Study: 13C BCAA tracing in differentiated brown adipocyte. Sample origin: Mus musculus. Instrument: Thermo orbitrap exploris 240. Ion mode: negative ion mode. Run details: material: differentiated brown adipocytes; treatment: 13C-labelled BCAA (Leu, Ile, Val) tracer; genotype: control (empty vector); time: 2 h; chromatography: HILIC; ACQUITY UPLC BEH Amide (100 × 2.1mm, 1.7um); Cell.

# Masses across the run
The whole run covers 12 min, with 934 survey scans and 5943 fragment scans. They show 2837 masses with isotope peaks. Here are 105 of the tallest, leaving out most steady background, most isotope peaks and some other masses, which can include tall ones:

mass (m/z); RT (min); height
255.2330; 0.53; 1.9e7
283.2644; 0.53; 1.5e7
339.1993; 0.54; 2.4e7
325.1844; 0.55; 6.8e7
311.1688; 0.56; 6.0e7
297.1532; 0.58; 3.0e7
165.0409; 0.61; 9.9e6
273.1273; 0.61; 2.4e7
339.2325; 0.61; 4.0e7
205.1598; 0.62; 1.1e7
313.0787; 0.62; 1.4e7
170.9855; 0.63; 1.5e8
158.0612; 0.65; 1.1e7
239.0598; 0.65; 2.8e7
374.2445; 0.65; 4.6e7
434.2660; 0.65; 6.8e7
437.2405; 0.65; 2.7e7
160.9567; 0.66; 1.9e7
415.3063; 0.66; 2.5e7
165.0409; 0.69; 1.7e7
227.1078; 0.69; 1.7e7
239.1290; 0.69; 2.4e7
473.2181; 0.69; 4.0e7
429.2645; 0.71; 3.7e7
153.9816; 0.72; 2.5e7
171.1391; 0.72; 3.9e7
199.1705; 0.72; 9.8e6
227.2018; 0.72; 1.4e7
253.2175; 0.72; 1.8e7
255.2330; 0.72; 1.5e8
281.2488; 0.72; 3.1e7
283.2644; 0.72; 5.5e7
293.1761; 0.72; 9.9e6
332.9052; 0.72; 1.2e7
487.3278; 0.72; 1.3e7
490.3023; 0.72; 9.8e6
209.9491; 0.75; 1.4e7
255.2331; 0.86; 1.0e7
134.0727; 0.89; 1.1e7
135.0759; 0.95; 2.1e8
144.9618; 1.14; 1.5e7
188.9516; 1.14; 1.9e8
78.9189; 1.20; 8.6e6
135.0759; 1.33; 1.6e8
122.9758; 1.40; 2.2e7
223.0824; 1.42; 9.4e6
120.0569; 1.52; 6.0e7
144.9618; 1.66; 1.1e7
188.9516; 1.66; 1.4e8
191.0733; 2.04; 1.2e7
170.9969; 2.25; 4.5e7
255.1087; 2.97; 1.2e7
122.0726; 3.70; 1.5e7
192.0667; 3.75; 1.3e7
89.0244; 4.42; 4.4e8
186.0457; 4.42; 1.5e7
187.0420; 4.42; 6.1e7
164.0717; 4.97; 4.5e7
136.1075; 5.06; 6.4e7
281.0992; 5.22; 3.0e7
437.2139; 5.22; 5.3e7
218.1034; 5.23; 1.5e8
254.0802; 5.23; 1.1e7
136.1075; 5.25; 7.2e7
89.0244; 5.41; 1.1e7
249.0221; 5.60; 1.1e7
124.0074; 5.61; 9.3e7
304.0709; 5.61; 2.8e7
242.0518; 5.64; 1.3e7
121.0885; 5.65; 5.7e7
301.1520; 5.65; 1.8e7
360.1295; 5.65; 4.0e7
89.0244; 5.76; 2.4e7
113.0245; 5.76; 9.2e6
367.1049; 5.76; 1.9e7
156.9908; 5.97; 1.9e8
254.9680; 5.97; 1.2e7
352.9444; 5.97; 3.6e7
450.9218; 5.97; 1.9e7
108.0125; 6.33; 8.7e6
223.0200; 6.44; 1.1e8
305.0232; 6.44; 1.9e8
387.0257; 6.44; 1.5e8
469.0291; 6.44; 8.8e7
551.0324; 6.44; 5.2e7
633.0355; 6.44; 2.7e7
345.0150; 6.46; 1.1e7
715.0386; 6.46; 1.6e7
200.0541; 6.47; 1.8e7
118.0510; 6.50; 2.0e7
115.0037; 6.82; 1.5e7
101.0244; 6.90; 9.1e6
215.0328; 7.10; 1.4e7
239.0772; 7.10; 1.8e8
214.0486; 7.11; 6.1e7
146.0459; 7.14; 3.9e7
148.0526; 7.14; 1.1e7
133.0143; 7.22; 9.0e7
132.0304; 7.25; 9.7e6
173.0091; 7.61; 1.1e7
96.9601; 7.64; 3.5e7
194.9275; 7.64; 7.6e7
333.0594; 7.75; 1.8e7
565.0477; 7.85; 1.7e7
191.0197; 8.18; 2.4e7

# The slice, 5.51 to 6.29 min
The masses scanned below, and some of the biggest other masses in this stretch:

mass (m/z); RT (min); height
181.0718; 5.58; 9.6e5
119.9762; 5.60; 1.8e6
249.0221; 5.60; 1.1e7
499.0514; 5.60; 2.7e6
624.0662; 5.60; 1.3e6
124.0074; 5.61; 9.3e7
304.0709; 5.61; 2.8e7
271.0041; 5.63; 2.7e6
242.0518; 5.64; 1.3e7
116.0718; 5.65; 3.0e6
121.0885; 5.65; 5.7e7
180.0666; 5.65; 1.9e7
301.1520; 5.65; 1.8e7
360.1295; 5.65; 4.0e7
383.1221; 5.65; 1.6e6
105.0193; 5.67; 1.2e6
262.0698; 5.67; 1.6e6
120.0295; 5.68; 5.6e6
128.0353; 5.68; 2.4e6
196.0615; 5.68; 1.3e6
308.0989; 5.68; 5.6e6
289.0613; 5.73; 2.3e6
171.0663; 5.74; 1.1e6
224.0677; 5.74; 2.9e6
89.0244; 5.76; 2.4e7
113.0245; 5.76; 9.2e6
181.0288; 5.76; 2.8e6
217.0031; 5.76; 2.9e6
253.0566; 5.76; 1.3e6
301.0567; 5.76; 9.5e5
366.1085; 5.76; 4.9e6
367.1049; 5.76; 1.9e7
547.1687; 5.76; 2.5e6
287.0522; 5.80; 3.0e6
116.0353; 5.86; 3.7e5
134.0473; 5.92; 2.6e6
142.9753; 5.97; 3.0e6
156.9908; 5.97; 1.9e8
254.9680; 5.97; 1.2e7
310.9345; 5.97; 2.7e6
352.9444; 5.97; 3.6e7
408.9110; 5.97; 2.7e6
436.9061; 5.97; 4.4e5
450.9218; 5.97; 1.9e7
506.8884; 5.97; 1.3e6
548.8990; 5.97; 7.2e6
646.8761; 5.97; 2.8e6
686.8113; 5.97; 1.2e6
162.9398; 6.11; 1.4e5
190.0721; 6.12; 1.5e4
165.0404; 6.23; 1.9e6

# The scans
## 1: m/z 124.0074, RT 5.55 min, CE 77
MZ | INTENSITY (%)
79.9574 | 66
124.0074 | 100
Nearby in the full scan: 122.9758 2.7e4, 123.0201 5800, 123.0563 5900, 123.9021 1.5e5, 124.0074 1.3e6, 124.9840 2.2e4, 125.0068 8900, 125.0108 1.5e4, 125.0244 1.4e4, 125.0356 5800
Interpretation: Taurine, NCCS(=O)(=O)O; C2H7NO3S, [M-H]-. No standard was run. Estimated probability 0.97.
Candidates for C2H7NO3S [M-H]-, with the chance of each: 0.97 Taurine, NCCS(=O)(=O)O; 0.03 none of these

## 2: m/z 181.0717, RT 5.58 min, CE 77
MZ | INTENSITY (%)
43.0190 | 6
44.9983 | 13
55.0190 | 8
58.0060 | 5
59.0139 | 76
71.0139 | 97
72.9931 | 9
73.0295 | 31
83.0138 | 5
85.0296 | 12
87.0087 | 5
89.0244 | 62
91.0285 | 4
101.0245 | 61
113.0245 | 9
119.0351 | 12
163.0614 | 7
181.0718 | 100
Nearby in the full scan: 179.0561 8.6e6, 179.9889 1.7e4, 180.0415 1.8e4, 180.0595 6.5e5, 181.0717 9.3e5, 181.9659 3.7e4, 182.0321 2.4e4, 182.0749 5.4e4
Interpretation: Tentative: Mannitol (C6H14O6, [M-H]-), OC(C(O)CO)C(O)C(O)CO, or a close isomer. Compound class: Organooxygen compounds.
Annotated peaks: m/z 43.0190 C2H3O-; m/z 55.0190 C3H3O-; m/z 59.0139 C2H3O2-; m/z 71.0139 C3H3O2-; m/z 73.0295 C3H5O2-; m/z 83.0138 C4H3O2-; m/z 85.0296 C4H5O2-; m/z 89.0244 C3H5O3-; m/z 101.0245 C4H5O3-; m/z 113.0245 C5H5O3-; m/z 119.0351 C4H7O4-; m/z 163.0614 C6H11O5-; m/z 181.0718 C6H13O6- precursor

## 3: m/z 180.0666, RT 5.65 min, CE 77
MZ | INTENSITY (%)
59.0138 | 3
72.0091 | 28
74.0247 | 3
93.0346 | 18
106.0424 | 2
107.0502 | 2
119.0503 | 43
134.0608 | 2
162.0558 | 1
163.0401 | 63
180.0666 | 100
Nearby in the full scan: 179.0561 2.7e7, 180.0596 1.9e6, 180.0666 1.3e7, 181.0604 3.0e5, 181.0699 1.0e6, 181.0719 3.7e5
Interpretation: Level 2: Tyrosine | C9H11NO3 | [M-H]- | NC(Cc1ccc(O)cc1)C(=O)O. Compound class: Carboxylic acids and derivatives.
Annotated peaks: m/z 72.0091 C2H2NO2-; m/z 74.0247 C2H4NO2- glycinate; m/z 93.0346 C6H5O- from *c1ccc(O)cc1; m/z 107.0502 C7H7O- from *Cc1ccc(O)cc1; m/z 119.0503 C8H7O-; m/z 134.0608 C8H8NO-; m/z 162.0558 C9H8NO2-; m/z 163.0401 C9H7O3-; m/z 180.0666 C9H10NO3- precursor

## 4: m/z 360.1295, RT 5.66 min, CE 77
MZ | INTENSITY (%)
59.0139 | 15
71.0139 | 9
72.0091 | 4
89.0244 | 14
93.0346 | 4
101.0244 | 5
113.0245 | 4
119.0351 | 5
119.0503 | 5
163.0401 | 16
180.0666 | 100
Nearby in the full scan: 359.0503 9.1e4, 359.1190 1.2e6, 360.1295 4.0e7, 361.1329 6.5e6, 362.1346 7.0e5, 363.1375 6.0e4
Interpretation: Level 4: C15H23NO9 | [M-H]-.
Annotated peaks: m/z 59.0139 C2H3O2-; m/z 71.0139 C3H3O2-; m/z 89.0244 C3H5O3-; m/z 101.0244 C4H5O3-; m/z 113.0245 C5H5O3-; m/z 119.0351 C4H7O4-; m/z 119.0503 C8H7O-; m/z 163.0401 C9H7O3-; m/z 180.0666 C9H10NO3-

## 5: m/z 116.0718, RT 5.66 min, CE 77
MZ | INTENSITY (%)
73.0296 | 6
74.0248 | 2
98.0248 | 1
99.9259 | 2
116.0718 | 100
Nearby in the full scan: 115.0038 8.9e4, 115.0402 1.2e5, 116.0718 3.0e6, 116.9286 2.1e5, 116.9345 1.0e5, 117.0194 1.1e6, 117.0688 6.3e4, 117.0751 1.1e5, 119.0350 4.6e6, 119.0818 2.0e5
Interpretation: Likely formula C5H11NO2 ([M-H]-, ion C5H10NO2-). Estimated probability 0.98.
Candidates for C5H11NO2 [M-H]-, with the chance of each: 0.10 VALINE, CC(C)C(N)C(=O)O; 0.90 none of these
Annotated peaks: m/z 73.0296 C3H5O2-; m/z 74.0248 C2H4NO2-; m/z 116.0718 C5H10NO2- precursor

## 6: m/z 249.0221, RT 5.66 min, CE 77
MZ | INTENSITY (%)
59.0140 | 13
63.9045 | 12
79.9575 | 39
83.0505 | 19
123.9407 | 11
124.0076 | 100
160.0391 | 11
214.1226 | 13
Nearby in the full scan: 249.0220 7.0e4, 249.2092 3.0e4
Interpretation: Elutes with scan 1, and together they fit one molecule, C2H7NO3S, as [M-H]- there and [2M-H]- here. That would make the ion C4H13N2O6S2-.
Annotated peaks: m/z 59.0140 C2H3O2-; m/z 124.0076 C2H6NO3S-

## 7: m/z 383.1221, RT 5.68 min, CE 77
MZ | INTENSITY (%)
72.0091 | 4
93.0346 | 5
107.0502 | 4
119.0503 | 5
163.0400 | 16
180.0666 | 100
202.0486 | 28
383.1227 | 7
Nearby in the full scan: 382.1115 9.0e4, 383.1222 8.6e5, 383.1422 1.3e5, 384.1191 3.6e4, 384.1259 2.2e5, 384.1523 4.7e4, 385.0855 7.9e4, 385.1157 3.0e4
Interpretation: Elutes with scan 3, and together they fit one molecule, C9H11NO3, as [M-H]- there and [2M+Na-2H]- here. C9H11NO3, seen as [2M+Na-2H]-. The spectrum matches Tyrosine, C(N)(Cc1ccc(O)cc1)C(=O)O (MSI level 2). Regioisomers cannot be ruled out by MS2.
Annotated peaks: m/z 72.0091 C2H2NO2-; m/z 93.0346 C6H5O- from *c1ccc(O)cc1; m/z 119.0503 C8H7O-; m/z 163.0400 C9H7O3- from *C(Cc1ccc(O)cc1)C(=O)O; m/z 180.0666 C9H10NO3-; m/z 202.0486 C9H9NNaO3-; m/z 383.1227 C18H20N2NaO6- precursor

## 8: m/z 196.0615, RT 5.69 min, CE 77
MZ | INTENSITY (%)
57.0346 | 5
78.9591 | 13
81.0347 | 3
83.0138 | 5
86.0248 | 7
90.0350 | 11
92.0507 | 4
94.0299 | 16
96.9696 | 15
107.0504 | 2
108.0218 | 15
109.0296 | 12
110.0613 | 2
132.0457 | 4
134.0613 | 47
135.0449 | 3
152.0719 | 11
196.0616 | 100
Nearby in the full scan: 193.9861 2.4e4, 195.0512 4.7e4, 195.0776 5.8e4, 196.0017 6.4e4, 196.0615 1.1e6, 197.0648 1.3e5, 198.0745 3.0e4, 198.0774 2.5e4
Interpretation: Likely formula C9H11NO4 ([M-H]-, ion C9H10NO4-). Estimated probability 0.99.
Candidates for C9H11NO4 [M-H]-, with the chance of each: 0.14 O=C1C=CC2(O)CC(C(=O)O)NC2C1; 0.05 3-aminotricyclo[2.2.1.02,6]heptane-1,3-dicarboxylic acid, NC1(C(=O)O)C2CC3C1C3(C(=O)O)C2; 0.03 6-aminotricyclo[3.2.0.01,3]heptane-4,6-dicarboxylic acid, NC1(C(=O)O)CC23CC2C(C(=O)O)C13; 0.78 none of these
Annotated peaks: m/z 57.0346 C3H5O-; m/z 81.0347 C5H5O-; m/z 83.0138 C4H3O2-; m/z 86.0248 C3H4NO2-; m/z 90.0350 C6H4N-; m/z 92.0507 C6H6N-; m/z 94.0299 C5H4NO-; m/z 107.0504 C7H7O-; m/z 108.0218 C6H4O2-•; m/z 109.0296 C6H5O2-; m/z 110.0613 C6H8NO-; m/z 132.0457 C8H6NO-; m/z 134.0613 C8H8NO-; m/z 135.0449 C8H7O2-; m/z 152.0719 C8H10NO2-; m/z 196.0616 C9H10NO4- precursor

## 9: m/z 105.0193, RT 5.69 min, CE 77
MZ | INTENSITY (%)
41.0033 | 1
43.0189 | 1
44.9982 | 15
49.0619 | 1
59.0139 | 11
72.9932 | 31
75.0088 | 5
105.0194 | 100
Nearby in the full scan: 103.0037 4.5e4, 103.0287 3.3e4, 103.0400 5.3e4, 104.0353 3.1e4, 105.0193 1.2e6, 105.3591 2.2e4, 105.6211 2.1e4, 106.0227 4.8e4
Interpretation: The ion is C3H5O4-. Estimated probability 1.00. Likely class: Organooxygen compounds.
Annotated peaks: m/z 41.0033 C2HO-; m/z 43.0189 C2H3O-; m/z 44.9982 CHO2-; m/z 59.0139 C2H3O2-; m/z 72.9932 C2HO3-; m/z 75.0088 C2H3O3-; m/z 105.0194 C3H5O4- precursor

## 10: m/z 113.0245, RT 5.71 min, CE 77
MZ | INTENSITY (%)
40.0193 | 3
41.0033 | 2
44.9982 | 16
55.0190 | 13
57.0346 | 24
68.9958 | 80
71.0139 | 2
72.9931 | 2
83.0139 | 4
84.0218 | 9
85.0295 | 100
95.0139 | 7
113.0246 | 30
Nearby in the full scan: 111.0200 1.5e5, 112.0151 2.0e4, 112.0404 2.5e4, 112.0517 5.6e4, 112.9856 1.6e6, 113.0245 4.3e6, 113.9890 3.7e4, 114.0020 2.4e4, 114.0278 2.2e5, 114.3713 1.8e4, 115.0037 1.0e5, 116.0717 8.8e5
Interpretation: Likely formula C5H6O3 ([M-H]-, ion C5H5O3-). Estimated probability 0.97.
Candidates for C5H6O3 [M-H]-, with the chance of each: 0.37 CC1=C(O)C(=O)CO1; 0.12 2-hydroxypent-2-enedial, O=CCC=C(O)C=O; 0.04 2-hydroxy-5-methylfuran-3-one, CC1=CC(=O)C(O)O1; 0.47 none of these
Annotated peaks: m/z 44.9982 CHO2-; m/z 55.0190 C3H3O-; m/z 57.0346 C3H5O-; m/z 85.0295 C4H5O2-; m/z 95.0139 C5H3O2-; m/z 113.0246 C5H5O3- precursor

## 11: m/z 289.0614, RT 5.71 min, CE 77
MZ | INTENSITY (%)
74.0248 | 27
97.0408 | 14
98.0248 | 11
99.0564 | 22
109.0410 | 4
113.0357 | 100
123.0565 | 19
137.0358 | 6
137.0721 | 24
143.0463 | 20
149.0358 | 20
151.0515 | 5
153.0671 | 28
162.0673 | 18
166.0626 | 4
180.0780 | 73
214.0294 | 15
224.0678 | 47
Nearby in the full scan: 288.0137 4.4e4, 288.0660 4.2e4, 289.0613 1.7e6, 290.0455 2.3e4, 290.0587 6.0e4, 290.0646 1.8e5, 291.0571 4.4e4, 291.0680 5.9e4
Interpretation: The ion is C9H13N4O5S-. Estimated probability 0.99.
Annotated peaks: m/z 74.0248 C2H4NO2-; m/z 97.0408 C4H5N2O-; m/z 98.0248 C4H4NO2-; m/z 99.0564 C4H7N2O-; m/z 109.0410 C5H5N2O-; m/z 113.0357 C4H5N2O2-; m/z 123.0565 C6H7N2O-; m/z 137.0358 C6H5N2O2-; m/z 137.0721 C7H9N2O-; m/z 143.0463 C5H7N2O3-; m/z 149.0358 C7H5N2O2-; m/z 151.0515 C7H7N2O2-; m/z 153.0671 C7H9N2O2-; m/z 162.0673 C8H8N3O-; m/z 180.0780 C8H10N3O2-; m/z 214.0294 C7H8N3O3S-; m/z 224.0678 C9H10N3O4-

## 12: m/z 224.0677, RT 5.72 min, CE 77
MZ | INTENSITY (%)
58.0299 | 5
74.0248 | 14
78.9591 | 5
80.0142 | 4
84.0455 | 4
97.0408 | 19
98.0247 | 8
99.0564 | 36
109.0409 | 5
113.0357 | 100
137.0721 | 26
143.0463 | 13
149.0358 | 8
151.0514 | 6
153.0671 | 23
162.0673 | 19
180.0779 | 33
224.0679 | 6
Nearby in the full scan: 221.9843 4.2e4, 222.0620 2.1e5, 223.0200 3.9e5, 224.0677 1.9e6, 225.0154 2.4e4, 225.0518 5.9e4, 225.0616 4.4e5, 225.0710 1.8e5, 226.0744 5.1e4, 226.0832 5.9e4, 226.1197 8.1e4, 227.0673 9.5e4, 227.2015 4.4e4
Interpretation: Elutes with scan 11, whose fragments include this mass, so it may be a piece formed before the scan. Without that clue: The ion is C9H10N3O4-. Estimated probability 1.00. Likely class: Carboxylic acids and derivatives.
Annotated peaks: m/z 58.0299 C2H4NO-; m/z 74.0248 C2H4NO2-; m/z 80.0142 C4H2NO-; m/z 84.0455 C4H6NO-; m/z 97.0408 C4H5N2O-; m/z 98.0247 C4H4NO2-; m/z 99.0564 C4H7N2O-; m/z 109.0409 C5H5N2O-; m/z 113.0357 C4H5N2O2-; m/z 137.0721 C7H9N2O-; m/z 143.0463 C5H7N2O3-; m/z 149.0358 C7H5N2O2-; m/z 151.0514 C7H7N2O2-; m/z 153.0671 C7H9N2O2-; m/z 162.0673 C8H8N3O-; m/z 180.0779 C8H10N3O2-; m/z 224.0679 C9H10N3O4- precursor

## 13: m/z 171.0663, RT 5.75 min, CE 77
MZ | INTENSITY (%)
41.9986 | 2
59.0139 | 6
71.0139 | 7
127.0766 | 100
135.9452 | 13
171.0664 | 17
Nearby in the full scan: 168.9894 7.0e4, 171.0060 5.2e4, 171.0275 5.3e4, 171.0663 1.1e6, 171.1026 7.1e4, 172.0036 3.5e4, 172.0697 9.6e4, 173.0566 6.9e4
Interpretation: Likely formula C8H12O4 ([M-H]-, ion C8H11O4-). Estimated probability 0.99.
Annotated peaks: m/z 59.0139 C2H3O2-; m/z 71.0139 C3H3O2-; m/z 127.0766 C7H11O2-; m/z 171.0664 C8H11O4- precursor

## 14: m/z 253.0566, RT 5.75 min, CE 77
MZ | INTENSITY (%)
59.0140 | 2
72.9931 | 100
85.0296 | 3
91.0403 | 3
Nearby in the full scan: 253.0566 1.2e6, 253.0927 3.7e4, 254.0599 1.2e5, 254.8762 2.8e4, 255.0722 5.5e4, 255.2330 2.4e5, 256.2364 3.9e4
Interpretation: The ion is C8H13O9-. Estimated probability 0.98.
Annotated peaks: m/z 72.9931 C2HO3-

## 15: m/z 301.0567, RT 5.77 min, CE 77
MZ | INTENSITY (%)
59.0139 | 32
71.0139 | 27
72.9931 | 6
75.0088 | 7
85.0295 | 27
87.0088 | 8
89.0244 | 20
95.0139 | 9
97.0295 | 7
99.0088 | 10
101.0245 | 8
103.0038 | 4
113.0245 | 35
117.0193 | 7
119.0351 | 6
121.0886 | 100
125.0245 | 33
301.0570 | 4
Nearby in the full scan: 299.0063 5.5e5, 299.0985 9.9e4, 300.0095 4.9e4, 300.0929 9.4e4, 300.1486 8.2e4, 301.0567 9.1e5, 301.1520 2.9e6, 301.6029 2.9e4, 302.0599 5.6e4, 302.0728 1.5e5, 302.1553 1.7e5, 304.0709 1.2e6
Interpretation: Likely formula C12H14O9 ([M-H]-, ion C12H13O9-). Estimated probability 0.94. Likely class: Organooxygen compounds. The spectrum may be mixed.
Candidates for C12H14O9 [M-H]-, with the chance of each: 0.11 O=C(O)C1OC(Oc2ccc(O)cc2O)C(O)C(O)C1O; 0.08 O=C(O)C1OC(Oc2cc(O)cc(O)c2)C(O)C(O)C1O; 0.03 Cc1occc(=O)c1OC1OC(C(=O)O)C(O)C(O)C1O (in silico); 0.78 none of these
Annotated peaks: m/z 59.0139 C2H3O2-; m/z 71.0139 C3H3O2-; m/z 72.9931 C2HO3-; m/z 75.0088 C2H3O3-; m/z 85.0295 C4H5O2-; m/z 87.0088 C3H3O3-; m/z 89.0244 C3H5O3-; m/z 95.0139 C5H3O2-; m/z 97.0295 C5H5O2-; m/z 99.0088 C4H3O3-; m/z 101.0245 C4H5O3-; m/z 103.0038 C3H3O4-; m/z 113.0245 C5H5O3-; m/z 117.0193 C4H5O4-; m/z 119.0351 C4H7O4-; m/z 125.0245 C6H5O3-; m/z 301.0570 C12H13O9- precursor

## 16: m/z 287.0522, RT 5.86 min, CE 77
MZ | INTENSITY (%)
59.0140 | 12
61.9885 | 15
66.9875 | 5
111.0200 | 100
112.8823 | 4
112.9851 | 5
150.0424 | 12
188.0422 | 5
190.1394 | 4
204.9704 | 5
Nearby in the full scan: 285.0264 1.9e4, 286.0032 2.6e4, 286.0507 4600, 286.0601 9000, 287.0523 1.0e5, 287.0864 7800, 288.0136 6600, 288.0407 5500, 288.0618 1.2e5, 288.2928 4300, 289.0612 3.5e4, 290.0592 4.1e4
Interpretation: The ion is C10H11N2O8-. Estimated probability 0.98.
Annotated peaks: m/z 59.0140 C2H3O2-; m/z 111.0200 C4H3N2O2-

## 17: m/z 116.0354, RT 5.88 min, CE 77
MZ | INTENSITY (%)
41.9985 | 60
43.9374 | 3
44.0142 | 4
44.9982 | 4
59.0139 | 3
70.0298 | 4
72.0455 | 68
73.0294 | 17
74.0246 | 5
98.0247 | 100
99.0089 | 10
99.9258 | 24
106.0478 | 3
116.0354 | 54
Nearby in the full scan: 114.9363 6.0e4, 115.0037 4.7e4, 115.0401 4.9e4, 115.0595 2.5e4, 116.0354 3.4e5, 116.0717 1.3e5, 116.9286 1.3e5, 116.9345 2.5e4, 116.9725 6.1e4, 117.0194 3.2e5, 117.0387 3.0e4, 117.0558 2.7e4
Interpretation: The ion is C4H6NO3-. Estimated probability 1.00.
Annotated peaks: m/z 41.9985 CNO-; m/z 44.0142 CH2NO-; m/z 72.0455 C3H6NO-; m/z 73.0294 C3H5O2-; m/z 74.0246 C2H4NO2-; m/z 98.0247 C4H4NO2-; m/z 99.0089 C4H3O3-; m/z 116.0354 C4H6NO3- precursor

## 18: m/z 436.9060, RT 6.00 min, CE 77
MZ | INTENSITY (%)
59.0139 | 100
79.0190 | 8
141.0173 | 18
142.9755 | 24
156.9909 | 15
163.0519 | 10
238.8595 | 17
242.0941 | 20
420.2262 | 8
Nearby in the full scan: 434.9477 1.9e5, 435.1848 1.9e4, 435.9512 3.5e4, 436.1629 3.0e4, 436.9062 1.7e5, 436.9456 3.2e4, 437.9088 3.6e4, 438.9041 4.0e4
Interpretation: Probably not a sample metabolite as such: salt cluster ion, C5H7O14PNa5-. Estimated probability 0.85.

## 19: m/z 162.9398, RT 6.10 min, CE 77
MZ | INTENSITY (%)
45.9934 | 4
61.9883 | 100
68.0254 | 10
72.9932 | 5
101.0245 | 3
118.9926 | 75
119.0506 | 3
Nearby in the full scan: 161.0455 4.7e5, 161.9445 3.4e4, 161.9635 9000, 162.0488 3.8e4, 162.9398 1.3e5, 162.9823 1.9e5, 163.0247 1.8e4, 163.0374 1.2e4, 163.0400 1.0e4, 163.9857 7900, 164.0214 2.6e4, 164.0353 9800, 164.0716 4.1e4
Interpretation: No confident match or formula. The spectrum may be mixed.

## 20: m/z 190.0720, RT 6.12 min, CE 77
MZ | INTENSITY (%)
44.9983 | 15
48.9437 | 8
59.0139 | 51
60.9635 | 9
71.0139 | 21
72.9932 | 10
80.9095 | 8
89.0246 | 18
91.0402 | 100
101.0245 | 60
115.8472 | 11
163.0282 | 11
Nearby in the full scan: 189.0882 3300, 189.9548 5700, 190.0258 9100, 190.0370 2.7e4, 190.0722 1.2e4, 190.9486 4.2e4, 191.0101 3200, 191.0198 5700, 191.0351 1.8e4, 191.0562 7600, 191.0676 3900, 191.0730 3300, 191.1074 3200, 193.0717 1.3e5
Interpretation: Small ions: 101.0245 C4H5O3-, 91.0402 C3H7O3-, 89.0246 C3H5O3-, 72.9932 C2HO3-, 71.0139 C3H3O2-, 59.0139 C2H3O2-. Possible markers: 89.0246 (lactate). The spectrum may be mixed.

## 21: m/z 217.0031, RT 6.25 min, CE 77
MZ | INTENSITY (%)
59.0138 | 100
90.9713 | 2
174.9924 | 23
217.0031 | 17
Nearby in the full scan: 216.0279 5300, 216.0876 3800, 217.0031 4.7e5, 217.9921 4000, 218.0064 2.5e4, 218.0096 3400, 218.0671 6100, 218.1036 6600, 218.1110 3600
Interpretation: Precursor loses C2H2O to 174.9924. Small ions: 59.0138 C2H3O2-. Candidate ion formulas, none certain: C4H11O6P2- 0.08.

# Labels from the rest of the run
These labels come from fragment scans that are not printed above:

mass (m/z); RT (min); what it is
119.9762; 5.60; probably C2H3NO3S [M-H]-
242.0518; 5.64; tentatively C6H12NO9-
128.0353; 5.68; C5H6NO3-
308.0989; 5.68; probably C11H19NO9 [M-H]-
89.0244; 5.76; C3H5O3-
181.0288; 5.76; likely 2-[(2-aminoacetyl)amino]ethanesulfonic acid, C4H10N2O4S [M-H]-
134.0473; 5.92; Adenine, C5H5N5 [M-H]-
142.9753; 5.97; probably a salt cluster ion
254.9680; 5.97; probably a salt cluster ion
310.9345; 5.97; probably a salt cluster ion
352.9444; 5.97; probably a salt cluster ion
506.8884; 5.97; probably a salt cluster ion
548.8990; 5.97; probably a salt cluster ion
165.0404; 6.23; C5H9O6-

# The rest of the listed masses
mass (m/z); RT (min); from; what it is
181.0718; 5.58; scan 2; tentatively Mannitol or an isomer, C6H14O6 [M-H]-
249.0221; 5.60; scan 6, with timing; probably [2M-H]- of the molecule that gives 124.0074 (Taurine)
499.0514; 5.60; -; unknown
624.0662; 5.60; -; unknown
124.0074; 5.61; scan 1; Taurine, C2H7NO3S [M-H]-
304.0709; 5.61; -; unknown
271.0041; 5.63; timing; probably [2M+Na-2H]- of the molecule that gives 124.0074 (Taurine)
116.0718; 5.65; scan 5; probably C5H11NO2 [M-H]-
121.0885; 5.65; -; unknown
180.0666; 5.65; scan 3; putatively Tyrosine, C9H11NO3 [M-H]-
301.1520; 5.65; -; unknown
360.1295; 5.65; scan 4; probably C15H23NO9 [M-H]-
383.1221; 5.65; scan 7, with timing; probably [2M+Na-2H]- of the molecule that gives 180.0666 (putatively Tyrosine)
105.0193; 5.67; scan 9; C3H5O4-
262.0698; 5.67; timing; probably [M-H+CH3COONa]- of the molecule that gives 180.0666 (putatively Tyrosine)
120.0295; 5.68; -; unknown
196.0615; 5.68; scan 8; probably C9H11NO4 [M-H]-
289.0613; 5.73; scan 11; C9H13N4O5S-
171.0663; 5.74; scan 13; probably C8H12O4 [M-H]-
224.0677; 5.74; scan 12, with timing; C9H10N3O4-, probably an in-source fragment of the molecule that gives 289.0613 (C9H13N4O5S-)
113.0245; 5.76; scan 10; probably C5H6O3 [M-H]-
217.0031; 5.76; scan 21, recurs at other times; unknown (perhaps background, or a peak's tail)
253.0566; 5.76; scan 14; C8H13O9-
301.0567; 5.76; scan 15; probably C12H14O9 [M-H]- (the spectrum may be mixed)
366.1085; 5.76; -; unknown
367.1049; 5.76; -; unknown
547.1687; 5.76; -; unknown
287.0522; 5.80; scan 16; C10H11N2O8-
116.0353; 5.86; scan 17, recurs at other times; C4H6NO3- (perhaps background, or a peak's tail)
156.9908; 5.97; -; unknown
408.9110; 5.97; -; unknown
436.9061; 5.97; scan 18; probably a salt cluster ion
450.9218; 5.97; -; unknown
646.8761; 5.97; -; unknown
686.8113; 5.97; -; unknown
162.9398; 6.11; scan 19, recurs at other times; unknown (perhaps background, or a peak's tail)
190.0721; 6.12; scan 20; unknown

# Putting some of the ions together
- At 5.61 min, 3 masses probably come from one molecule, Taurine (C2H7NO3S): 124.0074 [M-H]-, 249.0221 [2M-H]- and 271.0041 [2M+Na-2H]-.
- At 5.65 min, 3 masses probably come from one molecule, putatively Tyrosine (C9H11NO3): 180.0666 [M-H]-, 262.0698 [M-H+CH3COONa]- and 383.1221 [2M+Na-2H]-.